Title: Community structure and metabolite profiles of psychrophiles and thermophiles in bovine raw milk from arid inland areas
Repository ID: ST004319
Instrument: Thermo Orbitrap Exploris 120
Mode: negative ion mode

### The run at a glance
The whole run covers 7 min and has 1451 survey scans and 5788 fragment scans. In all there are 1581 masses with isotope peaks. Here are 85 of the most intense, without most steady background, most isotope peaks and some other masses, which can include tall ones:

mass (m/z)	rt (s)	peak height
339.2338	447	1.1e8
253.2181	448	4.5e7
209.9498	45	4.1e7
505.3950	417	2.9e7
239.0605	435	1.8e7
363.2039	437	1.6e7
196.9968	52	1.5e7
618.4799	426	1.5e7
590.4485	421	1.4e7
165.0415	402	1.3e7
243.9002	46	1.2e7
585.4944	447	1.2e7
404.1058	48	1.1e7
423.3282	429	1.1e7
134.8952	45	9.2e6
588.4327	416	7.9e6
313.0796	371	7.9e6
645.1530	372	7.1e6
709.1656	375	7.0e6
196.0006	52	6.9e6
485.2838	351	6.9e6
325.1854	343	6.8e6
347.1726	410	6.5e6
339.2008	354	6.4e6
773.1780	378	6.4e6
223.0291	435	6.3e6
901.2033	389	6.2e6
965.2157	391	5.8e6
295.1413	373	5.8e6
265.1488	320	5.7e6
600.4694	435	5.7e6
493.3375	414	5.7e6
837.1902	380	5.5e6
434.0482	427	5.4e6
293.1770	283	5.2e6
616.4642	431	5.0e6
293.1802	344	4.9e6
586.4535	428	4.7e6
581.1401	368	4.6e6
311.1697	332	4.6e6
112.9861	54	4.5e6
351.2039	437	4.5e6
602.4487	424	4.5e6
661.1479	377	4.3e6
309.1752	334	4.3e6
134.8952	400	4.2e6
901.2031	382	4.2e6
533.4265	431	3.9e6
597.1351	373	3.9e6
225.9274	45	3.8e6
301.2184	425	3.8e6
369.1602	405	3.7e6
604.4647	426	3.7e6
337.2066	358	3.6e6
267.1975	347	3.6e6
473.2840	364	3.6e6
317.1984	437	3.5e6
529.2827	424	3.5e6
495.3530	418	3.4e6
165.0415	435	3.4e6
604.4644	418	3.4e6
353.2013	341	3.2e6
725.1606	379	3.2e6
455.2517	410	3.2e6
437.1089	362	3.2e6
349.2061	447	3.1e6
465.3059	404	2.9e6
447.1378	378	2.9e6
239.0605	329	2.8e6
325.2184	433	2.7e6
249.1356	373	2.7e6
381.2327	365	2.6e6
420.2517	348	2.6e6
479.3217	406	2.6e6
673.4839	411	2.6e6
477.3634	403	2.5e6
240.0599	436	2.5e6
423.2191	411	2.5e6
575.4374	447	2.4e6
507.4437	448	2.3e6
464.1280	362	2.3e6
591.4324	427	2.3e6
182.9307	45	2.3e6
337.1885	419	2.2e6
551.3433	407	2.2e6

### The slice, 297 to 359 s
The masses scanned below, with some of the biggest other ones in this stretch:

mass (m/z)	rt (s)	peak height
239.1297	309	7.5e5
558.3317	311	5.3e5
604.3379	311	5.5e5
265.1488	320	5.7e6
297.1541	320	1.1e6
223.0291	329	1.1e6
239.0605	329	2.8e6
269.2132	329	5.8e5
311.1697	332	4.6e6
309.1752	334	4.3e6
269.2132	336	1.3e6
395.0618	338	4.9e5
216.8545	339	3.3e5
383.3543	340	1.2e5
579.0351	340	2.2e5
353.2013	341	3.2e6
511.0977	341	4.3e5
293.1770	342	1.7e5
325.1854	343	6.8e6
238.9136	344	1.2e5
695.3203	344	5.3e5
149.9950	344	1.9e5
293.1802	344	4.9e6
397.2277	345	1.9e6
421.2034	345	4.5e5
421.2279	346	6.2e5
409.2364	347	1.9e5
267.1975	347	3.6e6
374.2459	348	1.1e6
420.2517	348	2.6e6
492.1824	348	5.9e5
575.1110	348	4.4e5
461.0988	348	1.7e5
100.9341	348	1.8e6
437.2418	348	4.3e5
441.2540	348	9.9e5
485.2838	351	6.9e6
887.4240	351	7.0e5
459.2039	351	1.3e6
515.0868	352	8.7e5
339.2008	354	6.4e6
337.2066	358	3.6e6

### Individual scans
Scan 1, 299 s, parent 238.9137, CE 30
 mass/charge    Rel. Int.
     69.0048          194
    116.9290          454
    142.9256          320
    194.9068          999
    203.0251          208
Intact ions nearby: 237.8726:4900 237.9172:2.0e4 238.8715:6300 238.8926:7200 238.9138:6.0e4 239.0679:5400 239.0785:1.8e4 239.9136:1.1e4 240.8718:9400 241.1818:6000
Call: Reads as inorganic or metal-containing ion. A better scan would help confirm this. Estimated probability 0.78.

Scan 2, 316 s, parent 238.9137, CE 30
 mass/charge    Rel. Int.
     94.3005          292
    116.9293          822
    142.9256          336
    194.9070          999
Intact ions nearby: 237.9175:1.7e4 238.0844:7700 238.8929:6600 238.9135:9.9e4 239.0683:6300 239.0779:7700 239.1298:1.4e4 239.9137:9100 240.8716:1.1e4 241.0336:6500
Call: Reads as inorganic or metal-containing ion. A better scan would help confirm this. Estimated probability 0.78.

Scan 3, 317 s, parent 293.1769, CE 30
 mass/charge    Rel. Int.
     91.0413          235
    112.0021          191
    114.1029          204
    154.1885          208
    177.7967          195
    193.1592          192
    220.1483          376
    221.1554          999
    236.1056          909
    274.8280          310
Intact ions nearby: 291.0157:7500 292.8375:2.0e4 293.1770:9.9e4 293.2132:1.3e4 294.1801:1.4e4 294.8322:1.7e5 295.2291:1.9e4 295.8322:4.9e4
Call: Ion formula C17H25O4-; adduct and structure open. A better scan would help confirm this. Estimated probability 0.98.
Fragment ions: 91.0413: C3H7O3-; 220.1483: C14H20O2-•; 221.1554: C14H21O2-; 236.1056: C13H16O4-•

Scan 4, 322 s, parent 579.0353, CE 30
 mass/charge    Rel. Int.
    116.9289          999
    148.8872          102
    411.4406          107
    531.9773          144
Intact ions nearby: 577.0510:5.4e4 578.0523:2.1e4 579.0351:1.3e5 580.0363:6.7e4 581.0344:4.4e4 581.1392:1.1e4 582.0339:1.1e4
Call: Reads as inorganic or metal-containing ion. Estimated probability 0.65.

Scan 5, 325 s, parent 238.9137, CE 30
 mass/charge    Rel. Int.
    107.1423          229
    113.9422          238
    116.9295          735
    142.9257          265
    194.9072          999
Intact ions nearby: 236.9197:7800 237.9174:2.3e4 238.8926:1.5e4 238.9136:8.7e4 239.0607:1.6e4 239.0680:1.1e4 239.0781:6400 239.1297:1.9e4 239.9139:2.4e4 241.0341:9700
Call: Reads as inorganic or metal-containing ion. Estimated probability 0.65.

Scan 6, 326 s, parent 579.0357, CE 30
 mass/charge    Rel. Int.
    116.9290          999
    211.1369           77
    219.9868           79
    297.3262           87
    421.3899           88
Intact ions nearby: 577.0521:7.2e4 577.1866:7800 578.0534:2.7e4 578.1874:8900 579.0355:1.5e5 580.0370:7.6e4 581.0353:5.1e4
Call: Reads as inorganic or metal-containing ion. A better scan would help confirm this. Estimated probability 0.78.

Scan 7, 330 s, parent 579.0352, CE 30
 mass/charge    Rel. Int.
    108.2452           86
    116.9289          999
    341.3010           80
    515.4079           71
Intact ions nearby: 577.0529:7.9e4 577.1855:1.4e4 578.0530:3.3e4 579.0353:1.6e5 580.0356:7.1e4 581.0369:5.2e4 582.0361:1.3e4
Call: Reads as inorganic or metal-containing ion. A better scan would help confirm this. Estimated probability 0.78.

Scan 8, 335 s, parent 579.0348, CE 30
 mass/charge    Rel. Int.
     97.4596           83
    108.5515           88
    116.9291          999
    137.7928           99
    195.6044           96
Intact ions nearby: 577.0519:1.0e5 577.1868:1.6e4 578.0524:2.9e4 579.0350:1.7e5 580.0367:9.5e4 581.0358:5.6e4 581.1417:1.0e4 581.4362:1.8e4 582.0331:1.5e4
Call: Reads as inorganic or metal-containing ion. A better scan would help confirm this. Estimated probability 0.78.

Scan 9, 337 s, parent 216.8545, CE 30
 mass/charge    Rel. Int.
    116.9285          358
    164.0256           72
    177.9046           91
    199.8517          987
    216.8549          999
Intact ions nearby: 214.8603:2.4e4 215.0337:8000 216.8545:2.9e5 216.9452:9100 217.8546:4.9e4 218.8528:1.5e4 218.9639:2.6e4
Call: Reads as inorganic or metal-containing ion. Estimated probability 0.65.

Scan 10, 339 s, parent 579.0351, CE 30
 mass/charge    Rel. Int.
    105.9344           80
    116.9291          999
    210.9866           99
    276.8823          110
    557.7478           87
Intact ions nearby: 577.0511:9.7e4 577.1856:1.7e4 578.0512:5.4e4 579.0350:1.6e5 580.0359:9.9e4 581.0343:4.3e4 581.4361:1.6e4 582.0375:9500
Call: Reads as inorganic or metal-containing ion. Estimated probability 0.65.

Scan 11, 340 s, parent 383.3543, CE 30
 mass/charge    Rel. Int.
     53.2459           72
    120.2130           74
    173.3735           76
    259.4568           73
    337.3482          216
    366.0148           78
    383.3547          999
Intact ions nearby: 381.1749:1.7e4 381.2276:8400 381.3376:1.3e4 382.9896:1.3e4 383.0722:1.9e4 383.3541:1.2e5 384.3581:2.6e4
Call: Ion formula C24H47O3-; adduct and structure open. A better scan would help confirm this.

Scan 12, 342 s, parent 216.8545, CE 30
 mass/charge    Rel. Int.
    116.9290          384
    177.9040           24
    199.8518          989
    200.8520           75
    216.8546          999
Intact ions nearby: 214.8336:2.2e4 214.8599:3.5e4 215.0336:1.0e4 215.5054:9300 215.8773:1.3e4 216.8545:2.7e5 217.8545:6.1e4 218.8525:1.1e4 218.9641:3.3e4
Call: Reads as inorganic or metal-containing ion. Estimated probability 0.80.

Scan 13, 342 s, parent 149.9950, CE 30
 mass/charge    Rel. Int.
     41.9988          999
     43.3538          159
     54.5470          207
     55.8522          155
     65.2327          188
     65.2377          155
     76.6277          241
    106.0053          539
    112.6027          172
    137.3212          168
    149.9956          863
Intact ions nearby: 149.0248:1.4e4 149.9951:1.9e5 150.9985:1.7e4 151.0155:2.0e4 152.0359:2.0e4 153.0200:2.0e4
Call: C5N3O3-; most likely C5HN3O3 as [M-H]-. No structure assigned.

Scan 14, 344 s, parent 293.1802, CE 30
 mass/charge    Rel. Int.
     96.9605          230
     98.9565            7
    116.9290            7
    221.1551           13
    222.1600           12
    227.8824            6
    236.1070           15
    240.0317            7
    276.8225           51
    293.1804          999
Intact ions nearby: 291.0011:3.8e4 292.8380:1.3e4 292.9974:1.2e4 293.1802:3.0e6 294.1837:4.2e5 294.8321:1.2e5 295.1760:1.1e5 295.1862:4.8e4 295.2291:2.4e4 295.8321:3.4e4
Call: Tentatively Myristyl sulfate, CCCCCCCCCCCCCCOS(=O)(=O)O or a related isomer (C14H30O4S, [M-H]-). A better scan would help confirm this. Estimated probability 0.63.
Fragment ions: 96.9605: HO4S-; 221.1551: C14H21O2-; 293.1804: C14H29O4S- (precursor)

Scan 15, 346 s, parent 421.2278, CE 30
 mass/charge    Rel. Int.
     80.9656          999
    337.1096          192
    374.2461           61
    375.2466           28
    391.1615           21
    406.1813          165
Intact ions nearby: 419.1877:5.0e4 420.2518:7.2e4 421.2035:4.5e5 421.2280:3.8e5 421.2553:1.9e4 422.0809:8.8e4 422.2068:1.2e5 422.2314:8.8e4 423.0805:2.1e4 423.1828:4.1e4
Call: C20H37O7S-; most likely C20H38O7S as [M-H]-. No structure assigned. Estimated probability 0.96.
Fragment ions: 80.9656: HO3S-

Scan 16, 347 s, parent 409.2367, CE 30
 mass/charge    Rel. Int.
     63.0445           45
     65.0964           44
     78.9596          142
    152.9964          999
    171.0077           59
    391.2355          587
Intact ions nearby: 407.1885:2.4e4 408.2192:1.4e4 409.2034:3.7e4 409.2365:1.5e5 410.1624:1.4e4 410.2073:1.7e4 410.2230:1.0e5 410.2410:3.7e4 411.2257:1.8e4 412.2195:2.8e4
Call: Tentatively the lipid LPA 16:0 (C19H39O7P, [M-H]-). Estimated probability 0.55.
Fragment ions: 63.0445: C2H7O2-; 78.9596: O3P-; 152.9964: C3H6O5P-; 171.0077: C3H8O6P-

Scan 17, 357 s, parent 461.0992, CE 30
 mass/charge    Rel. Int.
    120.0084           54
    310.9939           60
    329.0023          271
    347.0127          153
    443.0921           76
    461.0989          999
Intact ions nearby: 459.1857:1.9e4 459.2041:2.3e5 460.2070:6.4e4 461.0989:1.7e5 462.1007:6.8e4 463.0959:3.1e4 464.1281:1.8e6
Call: Ranked ion formulas (unconfirmed): C16H21N4O10S- 0.25. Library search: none.

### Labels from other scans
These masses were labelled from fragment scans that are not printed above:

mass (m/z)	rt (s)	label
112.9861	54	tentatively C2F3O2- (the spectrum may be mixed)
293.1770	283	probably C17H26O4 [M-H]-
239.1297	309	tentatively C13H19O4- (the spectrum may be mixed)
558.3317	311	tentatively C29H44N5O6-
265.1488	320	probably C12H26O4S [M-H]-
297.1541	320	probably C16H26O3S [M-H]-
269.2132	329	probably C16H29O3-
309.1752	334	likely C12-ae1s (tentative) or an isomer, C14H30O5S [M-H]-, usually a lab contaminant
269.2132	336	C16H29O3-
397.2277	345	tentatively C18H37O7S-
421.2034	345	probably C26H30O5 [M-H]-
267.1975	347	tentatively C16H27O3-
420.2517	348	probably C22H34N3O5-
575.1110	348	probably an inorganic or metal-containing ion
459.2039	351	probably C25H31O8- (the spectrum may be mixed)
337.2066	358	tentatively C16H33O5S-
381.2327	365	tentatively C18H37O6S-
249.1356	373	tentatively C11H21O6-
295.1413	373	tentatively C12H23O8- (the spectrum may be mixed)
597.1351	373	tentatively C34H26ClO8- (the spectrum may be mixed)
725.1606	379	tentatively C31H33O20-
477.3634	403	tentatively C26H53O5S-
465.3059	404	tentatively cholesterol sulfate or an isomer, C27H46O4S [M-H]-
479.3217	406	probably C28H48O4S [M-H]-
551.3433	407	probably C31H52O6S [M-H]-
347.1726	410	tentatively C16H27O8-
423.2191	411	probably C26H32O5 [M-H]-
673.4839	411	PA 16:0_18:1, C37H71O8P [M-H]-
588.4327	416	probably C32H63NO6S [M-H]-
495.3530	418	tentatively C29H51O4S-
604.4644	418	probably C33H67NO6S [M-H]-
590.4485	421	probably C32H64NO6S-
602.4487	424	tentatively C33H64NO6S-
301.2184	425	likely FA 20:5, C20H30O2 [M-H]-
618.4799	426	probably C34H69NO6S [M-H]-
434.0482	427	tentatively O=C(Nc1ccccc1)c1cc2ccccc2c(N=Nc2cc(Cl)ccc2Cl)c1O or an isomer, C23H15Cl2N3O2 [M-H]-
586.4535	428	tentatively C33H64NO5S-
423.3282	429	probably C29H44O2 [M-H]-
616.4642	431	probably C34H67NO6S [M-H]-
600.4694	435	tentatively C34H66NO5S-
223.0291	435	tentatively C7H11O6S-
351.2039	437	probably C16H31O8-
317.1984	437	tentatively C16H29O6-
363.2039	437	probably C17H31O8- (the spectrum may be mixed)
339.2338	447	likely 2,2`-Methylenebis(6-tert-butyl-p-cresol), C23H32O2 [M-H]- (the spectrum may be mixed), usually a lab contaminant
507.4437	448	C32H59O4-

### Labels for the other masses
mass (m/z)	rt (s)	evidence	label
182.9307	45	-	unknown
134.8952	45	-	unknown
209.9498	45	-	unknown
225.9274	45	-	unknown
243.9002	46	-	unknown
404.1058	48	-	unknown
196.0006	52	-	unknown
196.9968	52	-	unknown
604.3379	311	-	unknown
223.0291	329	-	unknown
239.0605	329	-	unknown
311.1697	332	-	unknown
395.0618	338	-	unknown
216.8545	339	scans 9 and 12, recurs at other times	probably an inorganic or metal-containing ion (perhaps background, or a peak's tail)
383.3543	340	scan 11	probably C24H47O3-
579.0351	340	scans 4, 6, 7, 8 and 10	probably an inorganic or metal-containing ion
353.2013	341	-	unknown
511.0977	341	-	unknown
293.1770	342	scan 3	probably C17H25O4-
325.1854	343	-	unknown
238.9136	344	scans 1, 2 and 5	probably an inorganic or metal-containing ion
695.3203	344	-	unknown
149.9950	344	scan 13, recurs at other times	probably C5HN3O3 [M-H]- (perhaps background, or a peak's tail)
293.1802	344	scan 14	tentatively Myristyl sulfate or an isomer, C14H30O4S [M-H]-, usually a lab contaminant
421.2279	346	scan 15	probably C20H38O7S [M-H]-
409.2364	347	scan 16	tentatively LPA 16:0, C19H39O7P [M-H]-
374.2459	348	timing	probably [M-H]- of the molecule that gives 420.2517 (C21H33N3O3)
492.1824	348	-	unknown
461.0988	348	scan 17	unknown
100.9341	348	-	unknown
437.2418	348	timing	probably [M+NO3]- of the molecule that gives 420.2517 (C21H33N3O3)
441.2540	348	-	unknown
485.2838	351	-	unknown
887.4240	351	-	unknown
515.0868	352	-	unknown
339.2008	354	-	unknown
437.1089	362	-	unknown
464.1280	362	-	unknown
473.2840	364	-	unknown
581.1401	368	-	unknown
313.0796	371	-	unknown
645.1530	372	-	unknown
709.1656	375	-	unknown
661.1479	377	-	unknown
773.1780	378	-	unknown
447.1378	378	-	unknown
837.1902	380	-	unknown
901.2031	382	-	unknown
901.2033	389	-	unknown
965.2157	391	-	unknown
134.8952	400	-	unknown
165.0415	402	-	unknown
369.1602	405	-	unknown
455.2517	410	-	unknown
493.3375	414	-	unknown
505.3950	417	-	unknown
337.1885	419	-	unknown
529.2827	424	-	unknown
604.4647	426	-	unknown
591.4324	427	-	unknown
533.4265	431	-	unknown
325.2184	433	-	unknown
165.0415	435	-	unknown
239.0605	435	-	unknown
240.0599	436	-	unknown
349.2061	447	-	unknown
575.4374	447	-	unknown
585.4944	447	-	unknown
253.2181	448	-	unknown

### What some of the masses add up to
- At 348 s, 3 masses probably come from one molecule, C21H33N3O3: 420.2517 [M+HCOO]-, 374.2459 [M-H]- and 437.2418 [M+NO3]-.